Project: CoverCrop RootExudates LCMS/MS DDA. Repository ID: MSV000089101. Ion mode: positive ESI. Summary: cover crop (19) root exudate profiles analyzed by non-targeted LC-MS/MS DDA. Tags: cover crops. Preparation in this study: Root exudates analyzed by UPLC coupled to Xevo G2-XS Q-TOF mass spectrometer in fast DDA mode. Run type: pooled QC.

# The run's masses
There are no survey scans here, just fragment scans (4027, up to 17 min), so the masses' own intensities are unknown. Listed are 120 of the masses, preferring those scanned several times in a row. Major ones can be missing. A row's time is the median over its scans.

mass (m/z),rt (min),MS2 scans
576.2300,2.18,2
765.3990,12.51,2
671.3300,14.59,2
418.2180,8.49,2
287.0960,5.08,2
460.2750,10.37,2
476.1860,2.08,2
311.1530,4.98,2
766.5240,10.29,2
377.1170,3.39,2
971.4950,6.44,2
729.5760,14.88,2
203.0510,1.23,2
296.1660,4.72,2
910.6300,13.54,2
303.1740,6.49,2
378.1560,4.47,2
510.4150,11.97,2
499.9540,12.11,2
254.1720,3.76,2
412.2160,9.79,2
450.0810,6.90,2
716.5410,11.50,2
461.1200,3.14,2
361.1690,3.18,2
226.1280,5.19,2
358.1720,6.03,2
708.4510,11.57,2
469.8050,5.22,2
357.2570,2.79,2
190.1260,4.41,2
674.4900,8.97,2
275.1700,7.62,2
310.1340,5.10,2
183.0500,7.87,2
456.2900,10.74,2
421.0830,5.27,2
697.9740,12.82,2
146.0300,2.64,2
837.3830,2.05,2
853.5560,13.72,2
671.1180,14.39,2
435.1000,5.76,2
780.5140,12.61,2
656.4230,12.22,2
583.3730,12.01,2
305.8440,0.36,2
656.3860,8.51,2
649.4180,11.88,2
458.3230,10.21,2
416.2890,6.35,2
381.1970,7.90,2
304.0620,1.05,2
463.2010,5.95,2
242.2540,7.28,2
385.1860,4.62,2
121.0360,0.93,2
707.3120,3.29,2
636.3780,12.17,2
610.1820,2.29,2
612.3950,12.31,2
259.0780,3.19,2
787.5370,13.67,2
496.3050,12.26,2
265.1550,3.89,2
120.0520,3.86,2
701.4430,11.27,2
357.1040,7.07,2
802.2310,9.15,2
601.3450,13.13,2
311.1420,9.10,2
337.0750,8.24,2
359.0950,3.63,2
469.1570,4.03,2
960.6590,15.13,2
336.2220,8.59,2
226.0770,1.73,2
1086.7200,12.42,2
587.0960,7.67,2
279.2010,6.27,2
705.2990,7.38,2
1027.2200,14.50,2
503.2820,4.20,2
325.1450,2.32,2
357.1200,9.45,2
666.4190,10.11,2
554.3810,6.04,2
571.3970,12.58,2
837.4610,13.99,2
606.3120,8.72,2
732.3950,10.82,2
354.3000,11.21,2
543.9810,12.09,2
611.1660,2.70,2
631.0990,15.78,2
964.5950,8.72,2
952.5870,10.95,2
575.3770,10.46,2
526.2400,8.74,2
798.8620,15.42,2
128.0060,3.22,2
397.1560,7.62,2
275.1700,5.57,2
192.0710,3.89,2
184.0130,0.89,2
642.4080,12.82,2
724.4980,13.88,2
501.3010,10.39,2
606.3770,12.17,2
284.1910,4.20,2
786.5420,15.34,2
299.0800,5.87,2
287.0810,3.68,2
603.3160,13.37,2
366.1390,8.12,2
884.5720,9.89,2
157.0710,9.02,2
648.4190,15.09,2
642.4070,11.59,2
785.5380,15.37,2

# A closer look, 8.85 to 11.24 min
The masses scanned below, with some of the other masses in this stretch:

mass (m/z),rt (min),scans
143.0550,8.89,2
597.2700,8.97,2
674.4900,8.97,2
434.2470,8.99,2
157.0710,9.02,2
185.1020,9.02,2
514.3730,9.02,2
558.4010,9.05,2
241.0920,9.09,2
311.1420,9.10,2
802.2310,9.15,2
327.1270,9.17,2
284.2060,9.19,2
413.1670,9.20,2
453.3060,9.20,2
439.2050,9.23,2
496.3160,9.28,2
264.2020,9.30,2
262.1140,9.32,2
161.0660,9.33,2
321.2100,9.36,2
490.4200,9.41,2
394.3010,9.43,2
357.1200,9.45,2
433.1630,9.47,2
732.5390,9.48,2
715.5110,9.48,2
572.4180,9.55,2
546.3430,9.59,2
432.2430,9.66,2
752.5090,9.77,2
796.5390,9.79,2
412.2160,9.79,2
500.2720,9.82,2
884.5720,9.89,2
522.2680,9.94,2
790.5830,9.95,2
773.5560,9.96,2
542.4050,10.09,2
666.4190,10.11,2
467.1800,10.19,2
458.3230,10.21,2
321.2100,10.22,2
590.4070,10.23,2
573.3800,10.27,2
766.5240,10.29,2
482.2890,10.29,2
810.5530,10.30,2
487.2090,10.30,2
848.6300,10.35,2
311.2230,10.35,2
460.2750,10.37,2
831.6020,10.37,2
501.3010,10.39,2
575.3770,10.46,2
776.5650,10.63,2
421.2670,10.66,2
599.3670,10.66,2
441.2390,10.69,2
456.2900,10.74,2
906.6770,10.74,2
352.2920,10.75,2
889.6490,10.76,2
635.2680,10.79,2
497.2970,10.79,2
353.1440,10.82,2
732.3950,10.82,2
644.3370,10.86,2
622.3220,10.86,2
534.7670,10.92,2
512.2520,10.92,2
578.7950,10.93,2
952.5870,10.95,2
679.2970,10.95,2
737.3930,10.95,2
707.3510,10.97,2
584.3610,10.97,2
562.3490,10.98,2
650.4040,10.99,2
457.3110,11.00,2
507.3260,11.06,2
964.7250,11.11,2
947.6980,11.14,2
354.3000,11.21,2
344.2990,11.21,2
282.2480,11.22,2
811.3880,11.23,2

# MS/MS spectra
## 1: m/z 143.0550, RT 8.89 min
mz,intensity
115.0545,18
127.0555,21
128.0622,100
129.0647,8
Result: Ion formula probably C4H7N4O2+. Much of the strong signal is not assigned to this ion.

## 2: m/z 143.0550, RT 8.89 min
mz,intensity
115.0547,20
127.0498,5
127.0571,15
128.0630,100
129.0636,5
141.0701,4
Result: Ion formula probably C4H7N4O2+. Much of the strong signal is not assigned to this ion.

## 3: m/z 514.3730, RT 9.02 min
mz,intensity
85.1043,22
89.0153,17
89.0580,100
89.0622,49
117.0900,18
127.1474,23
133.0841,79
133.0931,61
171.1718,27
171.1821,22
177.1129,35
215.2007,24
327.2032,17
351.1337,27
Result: Ion formula probably C28H52NO7+. Much of the strong signal is not assigned to this ion.

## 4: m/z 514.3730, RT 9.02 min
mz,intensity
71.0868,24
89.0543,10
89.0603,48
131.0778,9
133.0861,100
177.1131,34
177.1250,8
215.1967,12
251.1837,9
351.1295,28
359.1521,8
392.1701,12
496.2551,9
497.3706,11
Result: Ion formula probably C28H52NO7+. Estimated probability 0.59.
Peaks: m/z 71.0868 C5H11+ | m/z 251.1837 C12H27O5+

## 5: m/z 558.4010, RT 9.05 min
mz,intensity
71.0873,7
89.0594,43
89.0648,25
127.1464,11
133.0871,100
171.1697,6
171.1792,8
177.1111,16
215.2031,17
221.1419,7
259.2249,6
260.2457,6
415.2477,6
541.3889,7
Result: Ion formula probably C30H56NO8+. Estimated probability 0.59.
Peaks: m/z 259.2249 C15H31O3+

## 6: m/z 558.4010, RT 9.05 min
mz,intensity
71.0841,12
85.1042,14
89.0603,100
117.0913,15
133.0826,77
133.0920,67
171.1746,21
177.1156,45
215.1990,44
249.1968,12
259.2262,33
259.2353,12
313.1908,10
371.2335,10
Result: Ion formula probably C30H56NO8+. Estimated probability 0.54.
Peaks: m/z 71.0841 C5H11+ | m/z 117.0913 C6H13O2+ | m/z 171.1746 C11H23O+ | m/z 215.1990 C13H27O2+ | m/z 259.2262 C15H31O3+

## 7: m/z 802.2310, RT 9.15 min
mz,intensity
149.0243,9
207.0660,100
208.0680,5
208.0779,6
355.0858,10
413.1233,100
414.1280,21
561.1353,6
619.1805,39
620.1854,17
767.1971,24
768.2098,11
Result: Ion C41H40NO16+, likely [M+NH4]+ of C41H36O16; structure open. Estimated probability 0.74.
Peaks: m/z 149.0243 C8H5O3+ | m/z 207.0660 C11H11O4+ | m/z 355.0858 C12H19O12+ | m/z 413.1233 C22H21O8+ | m/z 561.1353 C30H25O11+ | m/z 767.1971 C41H35O15+ (H2O + NH3 lost)

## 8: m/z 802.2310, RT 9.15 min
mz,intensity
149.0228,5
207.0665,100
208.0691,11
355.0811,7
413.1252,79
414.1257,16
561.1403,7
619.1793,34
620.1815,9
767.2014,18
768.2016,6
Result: Ion C41H40NO16+, likely [M+NH4]+ of C41H36O16; structure open. Estimated probability 0.74. Likely class: Carboxylic acids and derivatives.
Peaks: m/z 149.0228 C8H5O3+ | m/z 207.0665 C11H11O4+ | m/z 355.0811 C19H15O7+ | m/z 767.2014 C41H35O15+ (H2O + NH3 lost)

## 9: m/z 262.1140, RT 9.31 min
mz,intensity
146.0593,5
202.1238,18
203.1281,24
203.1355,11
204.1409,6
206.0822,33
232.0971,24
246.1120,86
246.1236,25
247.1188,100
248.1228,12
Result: Probably not a sample metabolite as such: calcium adduct ion, CaC10H24NO2S+. Estimated probability 0.55.

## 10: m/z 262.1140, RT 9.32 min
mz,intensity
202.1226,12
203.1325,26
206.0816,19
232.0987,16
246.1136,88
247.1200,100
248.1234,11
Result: Probably not a sample metabolite as such: calcium adduct ion, CaC10H24NO2S+. Estimated probability 0.55.

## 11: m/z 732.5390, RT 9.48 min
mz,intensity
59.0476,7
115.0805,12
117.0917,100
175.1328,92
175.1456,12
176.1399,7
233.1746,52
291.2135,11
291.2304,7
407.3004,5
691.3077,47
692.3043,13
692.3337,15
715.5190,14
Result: Tentatively PPG (12), CC(O)COC(C)COC(C)COC(C)COC(C)COC(C)COC(C)COC(C)COC(C)COC(C)COC(C)COC(C)CO (C36H74O13, [M+NH4]+). This scan alone may not settle the call. Estimated probability 0.53.
Structure candidates for C36H74O13 [M+NH4]+, most likely first: PPG (12), CC(O)COC(C)COC(C)COC(C)COC(C)COC(C)COC(C)COC(C)COC(C)COC(C)COC(C)COC(C)CO: 0.53 | not listed: 0.47
Peaks: m/z 59.0476 C3H7O+ | m/z 117.0917 C6H13O2+ | m/z 175.1328 C9H19O3+ | m/z 233.1746 C12H25O4+ | m/z 291.2135 C22H27+ | m/z 291.2304 C19H31O2+ | m/z 715.5190 C36H75O13+ (NH3 lost)

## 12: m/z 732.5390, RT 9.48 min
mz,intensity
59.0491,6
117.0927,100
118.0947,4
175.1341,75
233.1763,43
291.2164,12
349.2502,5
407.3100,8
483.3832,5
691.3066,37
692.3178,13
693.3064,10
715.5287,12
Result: Ion formula probably C36H78NO13+.

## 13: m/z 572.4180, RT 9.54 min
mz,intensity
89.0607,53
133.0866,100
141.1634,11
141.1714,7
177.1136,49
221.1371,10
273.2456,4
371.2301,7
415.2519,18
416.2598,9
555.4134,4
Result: Ion formula probably C31H58NO8+. This scan alone may not settle the call. Estimated probability 0.63.
Peaks: m/z 141.1634 C10H21+

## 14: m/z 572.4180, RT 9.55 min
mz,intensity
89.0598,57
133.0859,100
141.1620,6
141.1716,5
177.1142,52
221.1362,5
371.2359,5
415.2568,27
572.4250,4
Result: Ion formula probably C31H58NO8+. This scan alone may not settle the call. Estimated probability 0.64.

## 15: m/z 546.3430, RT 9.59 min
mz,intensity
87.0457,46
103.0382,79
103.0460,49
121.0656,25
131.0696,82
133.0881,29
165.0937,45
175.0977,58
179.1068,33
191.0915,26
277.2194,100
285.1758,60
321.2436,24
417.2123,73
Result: Ion formula probably C31H48NO7+. Estimated probability 0.72.
Peaks: m/z 103.0382 C4H7O3+ | m/z 121.0656 C8H9O+ | m/z 131.0696 C6H11O3+ | m/z 175.0977 C8H15O4+ | m/z 179.1068 C11H15O2+ | m/z 191.0915 C8H15O5+ | m/z 321.2436 C20H33O3+

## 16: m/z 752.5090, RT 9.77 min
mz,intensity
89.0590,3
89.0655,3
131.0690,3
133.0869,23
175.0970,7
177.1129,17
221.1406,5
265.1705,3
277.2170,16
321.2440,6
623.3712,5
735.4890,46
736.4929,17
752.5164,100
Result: Tentatively CC(C)(C)CC(C)(C)c1ccc(OCCOCCOCCOCCOCCOCCOCCOCCOCCOCCOCCOCCO)cc1 or a related isomer (C38H70O13, [M+NH4]+). Estimated probability 0.51.
Structure candidates for C38H70O13 [M+NH4]+, most likely first: CC(C)(C)CC(C)(C)c1ccc(OCCOCCOCCOCCOCCOCCOCCOCCOCCOCCOCCOCCO)cc1: 0.27 | CCCCCCCCc1ccc(OCCOCCOCCOCCOCCOCCOCCOCCOCCOCCOCCOCCO)cc1: 0.08 | not listed: 0.65
Peaks: m/z 89.0590 C4H9O2+ | m/z 131.0690 C6H11O3+ | m/z 133.0869 C6H13O3+ | m/z 175.0970 C8H15O4+ | m/z 177.1129 C8H17O4+ | m/z 277.2170 C18H29O2+ | m/z 321.2440 C20H33O3+ | m/z 735.4890 C38H71O13+ (NH3 lost) | m/z 752.5164 C38H74NO13+ (precursor)

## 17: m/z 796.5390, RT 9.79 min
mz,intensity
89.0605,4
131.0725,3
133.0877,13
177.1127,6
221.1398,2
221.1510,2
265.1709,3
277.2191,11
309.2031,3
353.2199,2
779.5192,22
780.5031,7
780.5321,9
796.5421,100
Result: The ion is C40H78NO14+. Estimated probability 0.96.
Peaks: m/z 89.0605 C4H9O2+ | m/z 177.1127 C8H17O4+ | m/z 221.1398 C10H21O5+ | m/z 309.2031 C18H29O4+ | m/z 779.5192 C40H75O14+ (NH3 lost) | m/z 780.5031 C39H74NO14+ (CH4 lost) | m/z 796.5421 C40H78NO14+ (precursor)

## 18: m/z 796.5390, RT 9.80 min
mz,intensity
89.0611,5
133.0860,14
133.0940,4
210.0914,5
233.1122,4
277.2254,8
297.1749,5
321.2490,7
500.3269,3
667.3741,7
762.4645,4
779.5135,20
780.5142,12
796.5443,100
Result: The ion is C40H78NO14+. This scan alone may not settle the call. Estimated probability 0.94.
Peaks: m/z 89.0611 C4H9O2+ | m/z 133.0860 C6H13O3+ | m/z 210.0914 C14H12NO+ | m/z 779.5135 C40H75O14+ (NH3 lost) | m/z 780.5142 C39H74NO14+ (CH4 lost) | m/z 796.5443 C40H78NO14+ (precursor)

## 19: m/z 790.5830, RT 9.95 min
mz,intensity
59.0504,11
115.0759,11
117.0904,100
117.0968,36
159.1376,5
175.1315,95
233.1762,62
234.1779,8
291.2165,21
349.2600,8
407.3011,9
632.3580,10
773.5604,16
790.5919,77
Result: Tentatively CC(O)COC(C)COC(C)COC(C)COC(C)COC(C)COC(C)COC(C)COC(C)COC(C)COC(C)COC(C)COC(C)CO (C39H80O14, [M+NH4]+). Estimated probability 0.61.
Structure candidates for C39H80O14 [M+NH4]+, most likely first: CC(O)COC(C)COC(C)COC(C)COC(C)COC(C)COC(C)COC(C)COC(C)COC(C)COC(C)COC(C)COC(C)CO: 0.61 | not listed: 0.39
Peaks: m/z 59.0504 C3H7O+ | m/z 115.0759 C6H11O2+ | m/z 117.0904 C6H13O2+ | m/z 159.1376 C9H19O2+ | m/z 175.1315 C9H19O3+ | m/z 233.1762 C12H25O4+ | m/z 291.2165 C15H31O5+ | m/z 349.2600 C18H37O6+ | m/z 407.3011 C21H43O7+ | m/z 773.5604 C39H81O14+ (NH3 lost) | m/z 790.5919 C39H84NO14+ (precursor)

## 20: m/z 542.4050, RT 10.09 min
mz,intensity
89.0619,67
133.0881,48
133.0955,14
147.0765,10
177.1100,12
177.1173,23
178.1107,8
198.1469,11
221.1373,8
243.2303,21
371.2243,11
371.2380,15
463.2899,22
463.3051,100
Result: Ion formula probably C30H56NO7+. Much of the strong signal is not assigned to this ion.

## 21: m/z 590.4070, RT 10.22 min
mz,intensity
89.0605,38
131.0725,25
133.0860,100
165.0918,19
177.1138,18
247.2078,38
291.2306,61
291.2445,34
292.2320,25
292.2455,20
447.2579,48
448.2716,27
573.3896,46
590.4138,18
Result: Ion formula probably C34H56NO7+. This scan alone may not settle the call. Estimated probability 0.72.
Peaks: m/z 165.0918 C10H13O2+ | m/z 247.2078 C17H27O+ | m/z 291.2306 C19H31O2+ | m/z 292.2455 C15H34NO4+ | m/z 448.2716 C25H38NO6+ (C9H18O lost)

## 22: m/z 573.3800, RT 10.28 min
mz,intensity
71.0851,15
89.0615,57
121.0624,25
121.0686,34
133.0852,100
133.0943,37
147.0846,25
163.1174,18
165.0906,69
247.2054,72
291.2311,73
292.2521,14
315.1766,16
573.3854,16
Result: Ion formula probably C34H53O7+. Another ion of the same compound would help confirm this. Estimated probability 0.55.
Peaks: m/z 71.0851 C5H11+ | m/z 165.0906 C10H13O2+ | m/z 247.2054 C17H27O+ | m/z 291.2311 C19H31O2+ | m/z 315.1766 C23H23O+ | m/z 573.3854 C34H53O7+ (precursor)

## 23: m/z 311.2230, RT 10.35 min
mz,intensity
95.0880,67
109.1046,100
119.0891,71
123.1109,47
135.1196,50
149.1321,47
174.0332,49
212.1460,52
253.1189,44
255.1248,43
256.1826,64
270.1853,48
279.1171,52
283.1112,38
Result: Ion formula probably C18H31O4+. The call may need more than this one scan.

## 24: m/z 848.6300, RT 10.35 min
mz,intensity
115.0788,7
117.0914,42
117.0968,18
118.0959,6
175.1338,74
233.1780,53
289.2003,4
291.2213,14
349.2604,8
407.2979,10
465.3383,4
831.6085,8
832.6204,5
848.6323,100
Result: The ion is C42H90NO15+. Estimated probability 0.91.
Peaks: m/z 117.0914 C6H13O2+ | m/z 175.1338 C9H19O3+ | m/z 289.2003 C15H29O5+ | m/z 349.2604 C18H37O6+ | m/z 831.6085 C42H87O15+ (NH3 lost) | m/z 848.6323 C42H90NO15+ (precursor)

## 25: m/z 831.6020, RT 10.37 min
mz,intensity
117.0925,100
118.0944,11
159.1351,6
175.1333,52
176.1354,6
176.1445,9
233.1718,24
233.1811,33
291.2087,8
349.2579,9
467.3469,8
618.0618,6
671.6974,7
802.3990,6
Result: [M+H]+ of C42H86O15, probably CC(O)COC(C)COC(C)COC(C)COC(C)COC(C)COC(C)COC(C)COC(C)COC(C)COC(C)COC(C)COC(C)COC(C)CO. Estimated probability 0.73. Likely class: Organooxygen compounds.
Structure candidates for C42H86O15 [M+H]+, most likely first: CC(O)COC(C)COC(C)COC(C)COC(C)COC(C)COC(C)COC(C)COC(C)COC(C)COC(C)COC(C)COC(C)COC(C)CO: 0.73 | not listed: 0.27
Peaks: m/z 117.0925 C6H13O2+ | m/z 175.1333 C9H19O3+ | m/z 291.2087 C22H27+ | m/z 349.2579 C18H37O6+

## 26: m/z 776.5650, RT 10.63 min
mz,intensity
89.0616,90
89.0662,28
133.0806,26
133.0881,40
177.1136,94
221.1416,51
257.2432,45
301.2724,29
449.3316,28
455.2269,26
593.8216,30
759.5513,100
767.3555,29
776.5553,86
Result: Ion formula probably C38H82NO14+. This scan alone may not settle the call.

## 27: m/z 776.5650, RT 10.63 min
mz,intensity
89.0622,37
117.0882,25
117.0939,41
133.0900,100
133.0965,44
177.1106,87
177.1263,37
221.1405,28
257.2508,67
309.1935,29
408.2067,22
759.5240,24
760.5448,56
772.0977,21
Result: Ion formula probably C38H82NO14+. This scan alone may not settle the call.

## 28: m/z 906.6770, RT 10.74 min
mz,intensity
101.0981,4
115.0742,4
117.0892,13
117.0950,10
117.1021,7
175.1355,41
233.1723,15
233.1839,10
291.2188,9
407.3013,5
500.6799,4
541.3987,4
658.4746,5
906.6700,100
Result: The ion is C45H96NO16+. Another ion of the same compound would help confirm this. Estimated probability 0.93.
Peaks: m/z 115.0742 C6H11O2+ | m/z 407.3013 C21H43O7+ | m/z 541.3987 C27H57O10+ | m/z 658.4746 C32H68NO12+ | m/z 906.6700 C45H96NO16+ (precursor)

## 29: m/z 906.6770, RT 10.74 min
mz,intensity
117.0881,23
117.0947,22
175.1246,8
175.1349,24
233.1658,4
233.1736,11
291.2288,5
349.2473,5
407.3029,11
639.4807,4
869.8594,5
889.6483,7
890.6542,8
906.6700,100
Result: Ion formula probably C45H96NO16+. Another ion of the same compound would help confirm this.

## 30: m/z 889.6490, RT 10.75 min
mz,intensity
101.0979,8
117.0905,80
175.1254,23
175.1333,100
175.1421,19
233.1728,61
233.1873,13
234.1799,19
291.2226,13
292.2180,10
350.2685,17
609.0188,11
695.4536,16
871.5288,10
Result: [M+H]+ of C45H92O16, probably CC(O)COC(C)COC(C)COC(C)COC(C)COC(C)COC(C)COC(C)COC(C)COC(C)COC(C)COC(C)COC(C)COC(C)COC(C)CO. Estimated probability 0.71.
Structure candidates for C45H92O16 [M+H]+, most likely first: CC(O)COC(C)COC(C)COC(C)COC(C)COC(C)COC(C)COC(C)COC(C)COC(C)COC(C)COC(C)COC(C)COC(C)COC(C)CO: 0.71 | not listed: 0.29
Peaks: m/z 117.0905 C6H13O2+ | m/z 175.1333 C9H19O3+ | m/z 233.1728 C12H25O4+

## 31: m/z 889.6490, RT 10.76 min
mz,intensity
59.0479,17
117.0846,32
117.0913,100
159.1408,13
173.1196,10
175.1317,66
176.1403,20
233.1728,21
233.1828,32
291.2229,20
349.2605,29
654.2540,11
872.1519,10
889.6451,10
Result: Tentatively CC(O)COC(C)COC(C)COC(C)COC(C)COC(C)COC(C)COC(C)COC(C)COC(C)COC(C)COC(C)COC(C)COC(C)COC(C)CO (C45H92O16, [M+H]+). This scan alone may not settle the call. Estimated probability 0.66.
Structure candidates for C45H92O16 [M+H]+, most likely first: CC(O)COC(C)COC(C)COC(C)COC(C)COC(C)COC(C)COC(C)COC(C)COC(C)COC(C)COC(C)COC(C)COC(C)COC(C)CO: 0.66 | not listed: 0.34
Peaks: m/z 59.0479 C3H7O+ | m/z 117.0913 C6H13O2+ | m/z 175.1317 C9H19O3+ | m/z 233.1728 C12H25O4+ | m/z 349.2605 C18H37O6+ | m/z 889.6451 C45H93O16+ (precursor)

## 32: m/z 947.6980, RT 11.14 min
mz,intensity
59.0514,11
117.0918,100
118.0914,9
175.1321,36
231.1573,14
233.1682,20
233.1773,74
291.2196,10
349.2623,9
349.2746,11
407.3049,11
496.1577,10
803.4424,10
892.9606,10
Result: Ion formula probably C48H99O17+. Estimated probability 0.64.
Structure candidates for C48H98O17 [M+H]+, most likely first: CC(O)COC(C)COC(C)COC(C)COC(C)COC(C)COC(C)COC(C)COC(C)COC(C)COC(C)COC(C)COC(C)COC(C)COC(C)COC(C)CO: 0.29 | not listed: 0.71
Peaks: m/z 117.0918 C6H13O2+ | m/z 175.1321 C9H19O3+ | m/z 231.1573 C12H23O4+ | m/z 349.2746 C22H37O3+

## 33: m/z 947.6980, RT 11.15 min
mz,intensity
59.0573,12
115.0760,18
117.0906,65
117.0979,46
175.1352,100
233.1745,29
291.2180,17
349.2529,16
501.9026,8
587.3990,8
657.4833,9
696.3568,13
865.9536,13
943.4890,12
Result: Ion formula probably C48H99O17+. This scan alone may not settle the call. Much of the strong signal is not assigned to this ion.

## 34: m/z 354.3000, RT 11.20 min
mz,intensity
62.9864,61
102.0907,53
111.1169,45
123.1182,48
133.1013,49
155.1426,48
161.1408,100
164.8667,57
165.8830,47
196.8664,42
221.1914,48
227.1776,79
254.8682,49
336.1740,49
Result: Ion formula probably C21H40NO3+.

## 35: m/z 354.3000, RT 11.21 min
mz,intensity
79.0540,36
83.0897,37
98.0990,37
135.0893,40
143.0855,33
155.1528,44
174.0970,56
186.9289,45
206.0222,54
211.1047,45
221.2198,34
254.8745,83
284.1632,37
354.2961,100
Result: Ion formula probably C21H40NO3+. This scan alone may not settle the call.

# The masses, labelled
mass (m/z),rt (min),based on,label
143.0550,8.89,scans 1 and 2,tentatively C4H7N4O2+ (the spectrum may be mixed)
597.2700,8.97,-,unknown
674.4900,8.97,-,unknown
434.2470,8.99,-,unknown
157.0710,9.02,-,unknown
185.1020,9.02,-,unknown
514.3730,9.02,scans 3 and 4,tentatively C28H52NO7+ (the spectrum may be mixed)
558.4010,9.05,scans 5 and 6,tentatively C30H56NO8+
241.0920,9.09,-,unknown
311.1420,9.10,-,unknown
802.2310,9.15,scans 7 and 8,probably C41H36O16 [M+NH4]+
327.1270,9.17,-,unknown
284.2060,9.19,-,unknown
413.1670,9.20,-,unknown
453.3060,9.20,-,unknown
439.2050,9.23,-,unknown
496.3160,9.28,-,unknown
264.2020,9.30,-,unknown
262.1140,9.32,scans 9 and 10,probably a calcium adduct ion
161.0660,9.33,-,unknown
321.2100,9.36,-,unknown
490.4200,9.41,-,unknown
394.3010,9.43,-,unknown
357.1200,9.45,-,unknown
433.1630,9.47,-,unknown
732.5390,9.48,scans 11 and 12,"tentatively PPG (12), C36H74O13 [M+NH4]+, usually a lab contaminant"
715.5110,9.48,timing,"probably [M+H]+ of the molecule that gives 732.5390 (tentatively PPG (12)), usually a lab contaminant"
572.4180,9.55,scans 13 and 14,"tentatively C31H58NO8+, in a PEG-type series, so probably a contaminant"
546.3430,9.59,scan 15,tentatively C31H48NO7+
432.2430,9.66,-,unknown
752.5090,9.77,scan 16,"tentatively CC(C)(C)CC(C)(C)c1ccc(OCCOCCOCCOCCOCCOCCOCCOCCOCCOCCOCCOCCO)cc1 or an isomer, C38H70O13 [M+NH4]+, usually a lab contaminant"
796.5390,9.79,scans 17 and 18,"C40H78NO14+, in a PEG-type series, so probably a contaminant"
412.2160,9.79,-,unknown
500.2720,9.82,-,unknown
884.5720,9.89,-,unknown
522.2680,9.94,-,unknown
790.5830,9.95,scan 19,"tentatively CC(O)COC(C)COC(C)COC(C)COC(C)COC(C)COC(C)COC(C)COC(C)COC(C)COC(C)COC(C)COC(C)CO, C39H80O14 [M+NH4]+, usually a lab contaminant"
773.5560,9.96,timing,"probably [M+H]+ of the molecule that gives 790.5830 (C39H80O14), usually a lab contaminant"
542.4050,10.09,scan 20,tentatively C30H56NO7+ (the spectrum may be mixed)
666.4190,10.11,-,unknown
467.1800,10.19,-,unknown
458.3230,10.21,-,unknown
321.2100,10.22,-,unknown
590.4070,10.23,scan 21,tentatively C34H56NO7+
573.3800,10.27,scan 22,tentatively C34H53O7+
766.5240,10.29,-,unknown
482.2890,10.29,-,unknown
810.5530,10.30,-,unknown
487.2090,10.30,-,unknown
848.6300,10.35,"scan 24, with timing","probably [M+NH4]+ of the molecule that gives 831.6020 (C42H86O15), usually a lab contaminant"
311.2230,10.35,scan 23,tentatively C18H31O4+
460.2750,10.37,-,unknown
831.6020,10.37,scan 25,"likely CC(O)COC(C)COC(C)COC(C)COC(C)COC(C)COC(C)COC(C)COC(C)COC(C)COC(C)COC(C)COC(C)COC(C)CO, C42H86O15 [M+H]+, usually a lab contaminant"
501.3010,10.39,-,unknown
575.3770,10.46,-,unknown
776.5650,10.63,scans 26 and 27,tentatively C38H82NO14+
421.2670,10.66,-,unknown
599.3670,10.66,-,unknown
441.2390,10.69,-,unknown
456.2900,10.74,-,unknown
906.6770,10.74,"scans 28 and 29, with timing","probably [M+NH4]+ of the molecule that gives 889.6490 (C45H92O16), usually a lab contaminant"
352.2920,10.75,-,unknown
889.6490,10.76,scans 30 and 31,"likely CC(O)COC(C)COC(C)COC(C)COC(C)COC(C)COC(C)COC(C)COC(C)COC(C)COC(C)COC(C)COC(C)COC(C)COC(C)CO, C45H92O16 [M+H]+, usually a lab contaminant"
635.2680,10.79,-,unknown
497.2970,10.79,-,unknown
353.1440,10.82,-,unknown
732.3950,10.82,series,"likely an ethoxylated polymer, in a series 44.026 Da apart in neutral mass"
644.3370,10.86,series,"likely an ethoxylated polymer, in a series 44.026 Da apart in neutral mass"
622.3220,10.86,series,"likely an ethoxylated polymer, in a series 44.026 Da apart in neutral mass"
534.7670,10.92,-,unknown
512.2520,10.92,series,"likely an ethoxylated polymer, in a series 44.026 Da apart in neutral mass"
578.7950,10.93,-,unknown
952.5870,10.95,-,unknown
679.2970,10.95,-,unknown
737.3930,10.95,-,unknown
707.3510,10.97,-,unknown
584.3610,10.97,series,"likely an ethoxylated polymer, in a series 44.026 Da apart in neutral mass"
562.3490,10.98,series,"likely an ethoxylated polymer, in a series 44.026 Da apart in neutral mass"
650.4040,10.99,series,"likely an ethoxylated polymer, in a series 44.026 Da apart in neutral mass"
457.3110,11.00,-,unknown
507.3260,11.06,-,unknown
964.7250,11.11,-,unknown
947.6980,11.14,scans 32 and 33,tentatively C48H99O17+
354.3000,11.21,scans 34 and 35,tentatively C21H40NO3+
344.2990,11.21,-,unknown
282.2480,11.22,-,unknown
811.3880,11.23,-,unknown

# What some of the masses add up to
- At 9.48 min, 2 masses probably come from one molecule, tentatively PPG (12) (C36H74O13), usually a lab contaminant: 732.5390 [M+NH4]+ and 715.5110 [M+H]+.
- At 9.95 min, 2 masses probably come from one molecule, tentatively CC(O)COC(C)COC(C)COC(C)COC(C)COC(C)COC(C)COC(C)COC(C)COC(C)COC(C)COC(C)COC(C)CO (C39H80O14), usually a lab contaminant: 790.5830 [M+NH4]+ and 773.5560 [M+H]+.
- At 10.37 min, 2 masses probably come from one molecule, likely CC(O)COC(C)COC(C)COC(C)COC(C)COC(C)COC(C)COC(C)COC(C)COC(C)COC(C)COC(C)COC(C)COC(C)CO (C42H86O15), usually a lab contaminant: 831.6020 [M+H]+ and 848.6300 [M+NH4]+.
- At 10.76 min, 2 masses probably come from one molecule, likely CC(O)COC(C)COC(C)COC(C)COC(C)COC(C)COC(C)COC(C)COC(C)COC(C)COC(C)COC(C)COC(C)COC(C)COC(C)CO (C45H92O16), usually a lab contaminant: 889.6490 [M+H]+ and 906.6770 [M+NH4]+.